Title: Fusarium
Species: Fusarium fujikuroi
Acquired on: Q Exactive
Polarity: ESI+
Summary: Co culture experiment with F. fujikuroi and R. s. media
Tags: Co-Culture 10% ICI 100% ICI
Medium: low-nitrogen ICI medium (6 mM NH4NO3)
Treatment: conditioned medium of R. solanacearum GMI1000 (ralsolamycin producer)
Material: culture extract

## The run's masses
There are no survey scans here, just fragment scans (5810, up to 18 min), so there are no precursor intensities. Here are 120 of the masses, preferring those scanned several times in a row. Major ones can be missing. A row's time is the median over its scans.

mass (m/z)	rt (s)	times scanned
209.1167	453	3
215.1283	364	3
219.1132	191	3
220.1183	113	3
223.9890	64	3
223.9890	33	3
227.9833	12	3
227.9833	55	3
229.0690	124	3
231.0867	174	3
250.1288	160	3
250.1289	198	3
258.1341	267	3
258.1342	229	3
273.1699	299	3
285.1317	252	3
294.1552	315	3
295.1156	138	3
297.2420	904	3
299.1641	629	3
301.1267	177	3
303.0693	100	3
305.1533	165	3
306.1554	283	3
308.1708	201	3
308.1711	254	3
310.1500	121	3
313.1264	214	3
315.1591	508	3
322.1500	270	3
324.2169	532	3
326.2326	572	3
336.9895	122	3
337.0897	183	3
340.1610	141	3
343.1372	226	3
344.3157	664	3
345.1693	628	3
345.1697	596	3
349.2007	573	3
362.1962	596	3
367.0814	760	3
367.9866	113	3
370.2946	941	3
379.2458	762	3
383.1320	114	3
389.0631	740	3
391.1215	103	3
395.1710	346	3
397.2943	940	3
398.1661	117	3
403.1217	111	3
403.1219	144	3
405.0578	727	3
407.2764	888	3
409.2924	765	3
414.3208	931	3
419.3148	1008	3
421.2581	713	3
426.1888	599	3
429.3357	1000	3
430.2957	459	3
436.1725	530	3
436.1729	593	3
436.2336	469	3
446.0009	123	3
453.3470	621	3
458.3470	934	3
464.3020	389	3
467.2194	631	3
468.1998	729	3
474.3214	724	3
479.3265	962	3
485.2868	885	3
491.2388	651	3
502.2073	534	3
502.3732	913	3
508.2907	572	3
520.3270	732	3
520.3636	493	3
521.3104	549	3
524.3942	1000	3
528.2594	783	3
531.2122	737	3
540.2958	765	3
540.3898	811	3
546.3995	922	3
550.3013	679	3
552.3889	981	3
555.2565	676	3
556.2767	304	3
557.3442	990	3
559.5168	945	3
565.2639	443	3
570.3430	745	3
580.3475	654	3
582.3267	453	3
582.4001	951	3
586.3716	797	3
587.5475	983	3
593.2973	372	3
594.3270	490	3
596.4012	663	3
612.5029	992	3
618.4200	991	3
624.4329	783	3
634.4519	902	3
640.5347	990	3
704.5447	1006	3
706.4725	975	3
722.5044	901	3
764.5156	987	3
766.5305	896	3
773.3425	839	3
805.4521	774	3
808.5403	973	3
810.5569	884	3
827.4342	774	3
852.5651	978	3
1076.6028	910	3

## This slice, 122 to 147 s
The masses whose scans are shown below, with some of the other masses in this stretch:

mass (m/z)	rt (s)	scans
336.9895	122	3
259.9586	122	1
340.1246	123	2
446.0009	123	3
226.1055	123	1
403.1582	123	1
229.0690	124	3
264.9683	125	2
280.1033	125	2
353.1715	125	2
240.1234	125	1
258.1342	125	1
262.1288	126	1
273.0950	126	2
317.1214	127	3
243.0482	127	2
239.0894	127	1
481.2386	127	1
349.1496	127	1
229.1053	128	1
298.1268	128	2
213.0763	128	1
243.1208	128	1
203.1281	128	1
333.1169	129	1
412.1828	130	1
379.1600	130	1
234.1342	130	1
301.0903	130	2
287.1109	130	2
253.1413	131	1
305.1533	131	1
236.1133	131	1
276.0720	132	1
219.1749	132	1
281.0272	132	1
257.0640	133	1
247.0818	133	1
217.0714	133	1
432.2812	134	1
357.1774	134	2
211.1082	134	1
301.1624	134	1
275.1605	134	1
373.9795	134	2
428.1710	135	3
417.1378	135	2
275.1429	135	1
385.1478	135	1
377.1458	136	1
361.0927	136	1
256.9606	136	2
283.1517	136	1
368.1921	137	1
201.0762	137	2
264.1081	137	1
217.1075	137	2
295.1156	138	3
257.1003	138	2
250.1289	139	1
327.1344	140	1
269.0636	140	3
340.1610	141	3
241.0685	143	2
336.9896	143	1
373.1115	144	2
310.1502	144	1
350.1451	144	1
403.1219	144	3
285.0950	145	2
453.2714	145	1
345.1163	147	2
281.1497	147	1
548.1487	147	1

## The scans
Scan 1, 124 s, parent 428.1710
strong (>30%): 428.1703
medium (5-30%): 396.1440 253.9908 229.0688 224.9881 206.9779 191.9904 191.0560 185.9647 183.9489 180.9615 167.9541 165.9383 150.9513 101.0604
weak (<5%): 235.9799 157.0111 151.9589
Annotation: Small ions: 101.0604 C5H9O2+.

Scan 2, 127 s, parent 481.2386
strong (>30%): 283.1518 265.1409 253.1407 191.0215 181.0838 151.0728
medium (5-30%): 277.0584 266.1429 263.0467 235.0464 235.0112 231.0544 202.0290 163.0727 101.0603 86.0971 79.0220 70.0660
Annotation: Small ions: 101.0603 C5H9O2+, 86.0971 C5H12N+, 70.0660 C4H8N+. Often a marker: 86.0971 (leucine or isoleucine immonium), 70.0660 (proline immonium); isomers are possible.

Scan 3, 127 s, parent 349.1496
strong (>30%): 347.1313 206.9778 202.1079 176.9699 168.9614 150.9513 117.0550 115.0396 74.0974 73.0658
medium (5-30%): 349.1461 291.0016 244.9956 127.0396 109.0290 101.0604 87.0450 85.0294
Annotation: Small ions: 127.0396 C6H7O3+, 117.0550 C5H9O3+, 115.0396 C5H7O3+, 109.0290 C6H5O2+, 101.0604 C5H9O2+, 87.0450 C4H7O2+, 85.0294 C4H5O2+, 74.0974 C4H12N+, 73.0658 C4H9O+.

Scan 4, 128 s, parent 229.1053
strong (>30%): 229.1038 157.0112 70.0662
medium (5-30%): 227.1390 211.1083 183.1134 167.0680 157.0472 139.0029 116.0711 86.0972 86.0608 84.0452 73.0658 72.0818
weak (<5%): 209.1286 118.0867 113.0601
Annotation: Small ions: 118.0867 C5H12NO2+, 86.0972 C5H12N+, 86.0608 C4H8NO+, 84.0452 C4H6NO+, 73.0658 C4H9O+, 72.0818 C4H10N+, 70.0662 C4H8N+. Often a marker: 86.0972 (leucine or isoleucine immonium), 70.0662 (proline immonium); isomers are possible.

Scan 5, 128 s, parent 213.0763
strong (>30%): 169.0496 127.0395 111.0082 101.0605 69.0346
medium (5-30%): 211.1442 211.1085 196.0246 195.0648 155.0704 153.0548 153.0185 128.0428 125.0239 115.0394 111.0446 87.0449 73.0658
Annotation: Likely formula C10H12O5 ([M+H]+, ion C10H13O5+). Confidence 0.92.
Chance of each structure for C10H12O5 [M+H]+:
CC(O)CC(=O)Cc1cc(O)cc(=O)o1 (in silico), p=0.14
not listed, p=0.86
Peak formulas, by exact mass:
m/z 69.0346 C4H5O+ (C6H8O4 lost)
m/z 73.0658 C4H9O+ (C6H4O4 lost)
m/z 87.0449 C4H7O2+ (C6H6O3 lost)
m/z 101.0605 C5H9O2+ (C5H4O3 lost)
m/z 111.0082 C5H3O3+ (C5H10O2 lost)
m/z 111.0446 C6H7O2+ (C4H6O3 lost)
m/z 115.0394 C5H7O3+ (C5H6O2 lost)
m/z 125.0239 C6H5O3+ (C4H8O2 lost)
m/z 127.0395 C6H7O3+ (C4H6O2 lost)
m/z 153.0185 C7H5O4+ (C3H8O lost)
m/z 153.0548 C8H9O3+ (C2H4O2 lost)
m/z 155.0704 C8H11O3+ (C2H2O2 lost)
m/z 169.0496 C8H9O4+ (C2H4O lost)
m/z 195.0648 C10H11O4+ (H2O lost)

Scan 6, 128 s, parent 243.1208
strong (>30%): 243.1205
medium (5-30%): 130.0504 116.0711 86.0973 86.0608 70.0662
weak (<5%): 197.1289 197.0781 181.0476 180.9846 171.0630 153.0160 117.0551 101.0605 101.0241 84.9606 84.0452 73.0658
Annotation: Small ions: 117.0551 C5H9O3+, 101.0605 C5H9O2+, 86.0973 C5H12N+, 86.0608 C4H8NO+, 84.0452 C4H6NO+, 73.0658 C4H9O+, 70.0662 C4H8N+. Often a marker: 86.0973 (leucine or isoleucine immonium), 84.0452 (glutamate or glutamine fragment), 70.0662 (proline immonium); isomers are possible.

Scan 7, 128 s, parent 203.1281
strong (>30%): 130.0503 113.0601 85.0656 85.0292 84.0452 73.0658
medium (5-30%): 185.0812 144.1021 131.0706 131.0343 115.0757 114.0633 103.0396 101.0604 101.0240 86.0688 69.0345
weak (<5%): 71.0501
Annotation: Tentative composition C10H19O4+. Confidence 0.79.
Peak formulas, by exact mass:
m/z 69.0345 C4H5O+ (C6H14O3 lost)
m/z 71.0501 C4H7O+ (C6H12O3 lost)
m/z 73.0658 C4H9O+ (C6H10O3 lost)
m/z 85.0292 C4H5O2+ (C6H14O2 lost)
m/z 85.0656 C5H9O+ (C5H10O3 lost)
m/z 101.0240 C4H5O3+ (C6H14O lost)
m/z 101.0604 C5H9O2+ (C5H10O2 lost)
m/z 103.0396 C4H7O3+ (C6H12O lost)
m/z 113.0601 C6H9O2+ (C4H10O2 lost)
m/z 115.0757 C6H11O2+ (C4H8O2 lost)
m/z 131.0343 C5H7O4+ (C5H12 lost)
m/z 131.0706 C6H11O3+ (C4H8O lost)

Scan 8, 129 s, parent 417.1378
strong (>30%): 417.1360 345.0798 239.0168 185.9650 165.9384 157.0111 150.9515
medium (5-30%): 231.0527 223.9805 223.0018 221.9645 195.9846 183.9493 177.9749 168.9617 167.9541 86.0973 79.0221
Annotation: Small ions: 86.0973 C5H12N+. Often a marker: 86.0973 (leucine or isoleucine immonium); isomers are possible.

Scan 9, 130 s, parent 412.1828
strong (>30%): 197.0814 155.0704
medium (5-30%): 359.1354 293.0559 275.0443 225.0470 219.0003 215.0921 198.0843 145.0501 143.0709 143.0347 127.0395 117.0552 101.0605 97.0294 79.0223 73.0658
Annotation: Small ions: 143.0709 C7H11O3+, 127.0395 C6H7O3+, 117.0552 C5H9O3+, 101.0605 C5H9O2+, 97.0294 C5H5O2+, 73.0658 C4H9O+.

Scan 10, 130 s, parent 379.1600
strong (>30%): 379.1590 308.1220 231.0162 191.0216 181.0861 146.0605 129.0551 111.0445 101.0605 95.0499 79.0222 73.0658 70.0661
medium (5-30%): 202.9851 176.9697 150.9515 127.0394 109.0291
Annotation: Reads as metal adduct ion. Confidence 0.54.

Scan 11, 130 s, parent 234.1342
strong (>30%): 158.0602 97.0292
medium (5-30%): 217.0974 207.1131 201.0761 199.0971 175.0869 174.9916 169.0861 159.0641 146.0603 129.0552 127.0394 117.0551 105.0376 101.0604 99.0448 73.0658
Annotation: Neutral losses: H2O + NH3 to 199.0971. Small ions: 129.0552 C6H9O3+, 117.0551 C5H9O3+, 101.0604 C5H9O2+, 99.0448 C5H7O2+, 73.0658 C4H9O+.

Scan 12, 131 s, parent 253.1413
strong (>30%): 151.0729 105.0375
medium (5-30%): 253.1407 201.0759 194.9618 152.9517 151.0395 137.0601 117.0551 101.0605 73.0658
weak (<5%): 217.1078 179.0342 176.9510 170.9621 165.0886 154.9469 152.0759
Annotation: Small ions: 117.0551 C5H9O3+, 101.0605 C5H9O2+, 73.0658 C4H9O+.

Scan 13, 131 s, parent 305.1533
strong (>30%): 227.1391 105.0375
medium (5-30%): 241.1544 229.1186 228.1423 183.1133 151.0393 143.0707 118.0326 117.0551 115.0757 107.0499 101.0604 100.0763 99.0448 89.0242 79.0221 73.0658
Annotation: Small ions: 117.0551 C5H9O3+, 115.0757 C6H11O2+, 107.0499 C7H7O+, 101.0604 C5H9O2+, 100.0763 C5H10NO+, 99.0448 C5H7O2+, 89.0242 C3H5O3+, 73.0658 C4H9O+. Candidate ion formulas, none certain: C13H25N2O4S+, score 0.36.

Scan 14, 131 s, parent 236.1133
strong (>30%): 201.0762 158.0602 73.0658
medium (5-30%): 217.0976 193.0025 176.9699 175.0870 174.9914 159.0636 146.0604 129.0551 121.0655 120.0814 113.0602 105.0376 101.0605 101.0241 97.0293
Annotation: Likely formula C9H14O6 ([M+NH4]+, ion C9H18NO6+). This scan alone may not settle the call. Confidence 0.82.
Peak formulas, by exact mass:
m/z 73.0658 C4H9O+ (C5H9NO5 lost)
m/z 97.0293 C5H5O2+
m/z 101.0241 C4H5O3+ (C5H13NO3 lost)
m/z 101.0605 C5H9O2+ (C4H9NO4 lost)
m/z 113.0602 C6H9O2+ (C3H9NO4 lost)
m/z 129.0551 C6H9O3+ (C3H9NO3 lost)
m/z 201.0762 C9H13O5+ (H2O + NH3 lost)

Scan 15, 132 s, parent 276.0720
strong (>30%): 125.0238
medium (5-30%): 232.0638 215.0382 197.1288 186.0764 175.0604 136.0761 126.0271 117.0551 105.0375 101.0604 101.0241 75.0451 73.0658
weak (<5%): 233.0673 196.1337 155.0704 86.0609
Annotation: Small ions: 125.0238 C6H5O3+, 117.0551 C5H9O3+, 101.0604 C5H9O2+, 101.0241 C4H5O3+, 75.0451 C3H7O2+, 73.0658 C4H9O+. Candidate ion formulas, none certain: C10H14NO8+, score 0.44.

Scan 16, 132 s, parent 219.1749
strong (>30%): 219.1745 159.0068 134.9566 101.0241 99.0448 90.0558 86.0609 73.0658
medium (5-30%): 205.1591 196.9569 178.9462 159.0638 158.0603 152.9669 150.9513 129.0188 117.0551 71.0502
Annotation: Tentative composition C15H23O+. This scan alone may not settle the call. Some main peaks are unassigned, so the spectrum may be mixed.

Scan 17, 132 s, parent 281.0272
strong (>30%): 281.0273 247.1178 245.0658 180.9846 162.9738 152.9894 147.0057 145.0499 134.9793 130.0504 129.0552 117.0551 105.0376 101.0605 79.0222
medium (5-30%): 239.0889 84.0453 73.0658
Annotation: Small ions: 130.0504 C5H8NO3+, 129.0552 C6H9O3+, 73.0658 C4H9O+.

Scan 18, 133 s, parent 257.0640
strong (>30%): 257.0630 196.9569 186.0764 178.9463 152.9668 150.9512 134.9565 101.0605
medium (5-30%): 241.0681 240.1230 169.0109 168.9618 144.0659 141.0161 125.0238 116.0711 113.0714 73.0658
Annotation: Small ions: 101.0605 C5H9O2+, 73.0658 C4H9O+.

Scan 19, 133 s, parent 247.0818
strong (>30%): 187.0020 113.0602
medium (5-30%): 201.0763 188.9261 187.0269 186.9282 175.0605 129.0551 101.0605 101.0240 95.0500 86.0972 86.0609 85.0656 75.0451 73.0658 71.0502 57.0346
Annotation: Neutral losses: C6H10O4 to 101.0240, C6H8O6 to 71.0502. Small ions: 129.0551 C6H9O3+, 113.0602 C6H9O2+, 101.0605 C5H9O2+, 101.0240 C4H5O3+, 95.0500 C6H7O+, 86.0609 C4H8NO+, 85.0656 C5H9O+, 75.0451 C3H7O2+, 73.0658 C4H9O+, 71.0502 C4H7O+.

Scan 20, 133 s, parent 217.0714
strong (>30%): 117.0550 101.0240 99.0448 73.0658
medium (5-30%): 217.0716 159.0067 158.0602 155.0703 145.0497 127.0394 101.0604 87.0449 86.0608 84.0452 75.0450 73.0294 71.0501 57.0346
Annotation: Likely formula C9H12O6 ([M+H]+, ion C9H13O6+). Confidence 0.80.
Peak formulas, by exact mass:
m/z 57.0346 C3H5O+ (C6H8O5 lost)
m/z 71.0501 C4H7O+ (C5H6O5 lost)
m/z 73.0294 C3H5O2+ (C6H8O4 lost)
m/z 73.0658 C4H9O+ (C5H4O5 lost)
m/z 75.0450 C3H7O2+ (C6H6O4 lost)
m/z 87.0449 C4H7O2+ (C5H6O4 lost)
m/z 99.0448 C5H7O2+ (C4H6O4 lost)
m/z 101.0240 C4H5O3+ (C5H8O3 lost)
m/z 101.0604 C5H9O2+ (C4H4O4 lost)
m/z 117.0550 C5H9O3+ (C4H4O3 lost)
m/z 127.0394 C6H7O3+ (C3H6O3 lost)
m/z 145.0497 C6H9O4+ (C3H4O2 lost)
m/z 155.0703 C8H11O3+ (CH2O3 lost)
m/z 217.0716 C9H13O6+ precursor

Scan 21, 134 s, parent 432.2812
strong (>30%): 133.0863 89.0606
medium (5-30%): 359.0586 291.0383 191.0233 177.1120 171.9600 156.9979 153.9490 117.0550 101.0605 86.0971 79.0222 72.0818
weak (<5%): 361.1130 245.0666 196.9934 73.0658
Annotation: Small ions: 117.0550 C5H9O3+, 101.0605 C5H9O2+, 89.0606 C4H9O2+, 86.0971 C5H12N+, 72.0818 C4H10N+. Often a marker: 89.0606 (polyethylene glycol unit); isomers are possible.

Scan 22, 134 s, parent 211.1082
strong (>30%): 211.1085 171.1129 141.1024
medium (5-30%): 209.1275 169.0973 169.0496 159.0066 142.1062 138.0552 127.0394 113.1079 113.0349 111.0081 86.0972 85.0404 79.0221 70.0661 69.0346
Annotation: Tentative composition C10H15N2O3+. Another ion of the same compound would help confirm this. Confidence 0.83.
Peak formulas, by exact mass:
m/z 69.0346 C4H5O+ (C6H10N2O2 lost)
m/z 70.0661 C4H8N+ (C6H7NO3 lost)
m/z 85.0404 C3H5N2O+ (C7H10O2 lost)
m/z 86.0972 C5H12N+ (C5H3NO3 lost)
m/z 111.0081 C5H3O3+ (C5H12N2 lost)
m/z 113.0349 C4H5N2O2+ (C6H10O lost)
m/z 113.1079 C6H13N2+ (C4H2O3 lost)
m/z 127.0394 C6H7O3+ (C4H8N2 lost)
m/z 138.0552 C7H8NO2+ (C3H7NO lost)
m/z 141.1024 C7H13N2O+ (C3H2O2 lost)
m/z 169.0973 C8H13N2O2+ (C2H2O lost)
m/z 211.1085 C10H15N2O3+ precursor

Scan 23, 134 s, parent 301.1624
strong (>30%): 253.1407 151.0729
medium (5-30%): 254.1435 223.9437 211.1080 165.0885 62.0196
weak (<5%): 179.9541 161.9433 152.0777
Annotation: No confident match or formula.

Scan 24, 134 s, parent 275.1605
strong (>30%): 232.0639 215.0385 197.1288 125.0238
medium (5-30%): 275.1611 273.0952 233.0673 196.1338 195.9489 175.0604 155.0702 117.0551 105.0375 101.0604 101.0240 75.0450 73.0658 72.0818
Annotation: Small ions: 125.0238 C6H5O3+, 117.0551 C5H9O3+, 101.0604 C5H9O2+, 101.0240 C4H5O3+, 75.0450 C3H7O2+, 73.0658 C4H9O+, 72.0818 C4H10N+.

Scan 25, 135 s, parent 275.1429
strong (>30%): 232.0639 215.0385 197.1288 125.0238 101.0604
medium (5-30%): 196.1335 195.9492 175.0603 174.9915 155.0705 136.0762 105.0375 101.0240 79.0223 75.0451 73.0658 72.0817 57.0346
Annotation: Small ions: 101.0604 C5H9O2+, 101.0240 C4H5O3+, 75.0451 C3H7O2+, 73.0658 C4H9O+, 72.0817 C4H10N+.

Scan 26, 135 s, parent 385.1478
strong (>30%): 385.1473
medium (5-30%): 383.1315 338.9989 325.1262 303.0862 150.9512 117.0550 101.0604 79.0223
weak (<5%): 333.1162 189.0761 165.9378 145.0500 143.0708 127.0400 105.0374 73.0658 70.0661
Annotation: Small ions: 143.0708 C7H11O3+, 127.0400 C6H7O3+, 117.0550 C5H9O3+, 101.0604 C5H9O2+, 73.0658 C4H9O+, 70.0661 C4H8N+. Often a marker: 70.0661 (proline immonium); isomers are possible.

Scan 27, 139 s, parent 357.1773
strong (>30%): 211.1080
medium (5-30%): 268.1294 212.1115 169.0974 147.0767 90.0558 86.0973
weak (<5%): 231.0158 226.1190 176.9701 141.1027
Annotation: Small ions: 147.0767 C5H11N2O3+, 90.0558 C3H8NO2+, 86.0973 C5H12N+. Candidate ion formulas, none certain: C15H25N4O6+, score 0.28; C13H30N2O7P+, score 0.16.

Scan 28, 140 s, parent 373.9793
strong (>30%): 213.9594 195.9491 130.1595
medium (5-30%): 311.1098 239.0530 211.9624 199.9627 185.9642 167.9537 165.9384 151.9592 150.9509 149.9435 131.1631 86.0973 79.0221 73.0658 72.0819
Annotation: Small ions: 130.1595 C8H20N+, 86.0973 C5H12N+, 73.0658 C4H9O+, 72.0819 C4H10N+.

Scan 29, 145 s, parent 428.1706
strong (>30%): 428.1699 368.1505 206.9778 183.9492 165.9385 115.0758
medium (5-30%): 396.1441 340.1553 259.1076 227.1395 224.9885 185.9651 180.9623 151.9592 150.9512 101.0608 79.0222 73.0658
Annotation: Neutral losses: C2H4O2 to 368.1505. Small ions: 115.0758 C6H11O2+, 101.0608 C5H9O2+, 73.0658 C4H9O+.

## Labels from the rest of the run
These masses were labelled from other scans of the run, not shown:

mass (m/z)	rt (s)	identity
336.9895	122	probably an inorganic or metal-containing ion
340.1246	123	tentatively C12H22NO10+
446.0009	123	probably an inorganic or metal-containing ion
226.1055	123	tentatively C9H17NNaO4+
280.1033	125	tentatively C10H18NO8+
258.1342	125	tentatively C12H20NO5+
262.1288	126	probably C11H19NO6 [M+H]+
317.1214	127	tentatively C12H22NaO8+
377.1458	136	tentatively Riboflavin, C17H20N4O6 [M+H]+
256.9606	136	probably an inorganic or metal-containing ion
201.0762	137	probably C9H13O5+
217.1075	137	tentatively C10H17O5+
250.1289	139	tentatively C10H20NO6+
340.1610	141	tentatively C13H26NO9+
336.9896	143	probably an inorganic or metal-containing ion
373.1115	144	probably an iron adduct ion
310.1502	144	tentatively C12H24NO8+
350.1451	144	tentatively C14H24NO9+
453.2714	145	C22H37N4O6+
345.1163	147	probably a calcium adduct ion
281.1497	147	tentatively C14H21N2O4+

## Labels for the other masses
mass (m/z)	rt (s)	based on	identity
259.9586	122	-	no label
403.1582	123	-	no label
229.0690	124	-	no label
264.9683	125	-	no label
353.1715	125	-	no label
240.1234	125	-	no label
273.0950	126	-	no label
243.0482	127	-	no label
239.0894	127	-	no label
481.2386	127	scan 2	no label
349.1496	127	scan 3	no label
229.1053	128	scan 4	no label
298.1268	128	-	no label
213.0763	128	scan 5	probably C10H12O5 [M+H]+
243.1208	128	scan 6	no label
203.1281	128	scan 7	tentatively C10H19O4+
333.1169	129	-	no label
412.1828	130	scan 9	no label
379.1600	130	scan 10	probably a metal adduct ion
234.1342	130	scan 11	no label
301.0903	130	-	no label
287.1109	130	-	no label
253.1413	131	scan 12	no label
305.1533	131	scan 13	no label
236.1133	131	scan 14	probably C9H14O6 [M+NH4]+
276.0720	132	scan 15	no label
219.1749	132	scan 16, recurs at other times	tentatively C15H23O+ (the spectrum may be mixed) (perhaps background, or a peak's tail)
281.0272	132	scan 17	no label
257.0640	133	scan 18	no label
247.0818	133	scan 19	no label
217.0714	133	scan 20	probably C9H12O6 [M+H]+
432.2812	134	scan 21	no label
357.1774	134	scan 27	no label
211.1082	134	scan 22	tentatively C10H15N2O3+
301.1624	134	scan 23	no label
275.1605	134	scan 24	no label
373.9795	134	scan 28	no label
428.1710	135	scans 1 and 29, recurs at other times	no label (perhaps background, or a peak's tail)
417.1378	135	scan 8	no label
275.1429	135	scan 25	no label
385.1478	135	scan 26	no label
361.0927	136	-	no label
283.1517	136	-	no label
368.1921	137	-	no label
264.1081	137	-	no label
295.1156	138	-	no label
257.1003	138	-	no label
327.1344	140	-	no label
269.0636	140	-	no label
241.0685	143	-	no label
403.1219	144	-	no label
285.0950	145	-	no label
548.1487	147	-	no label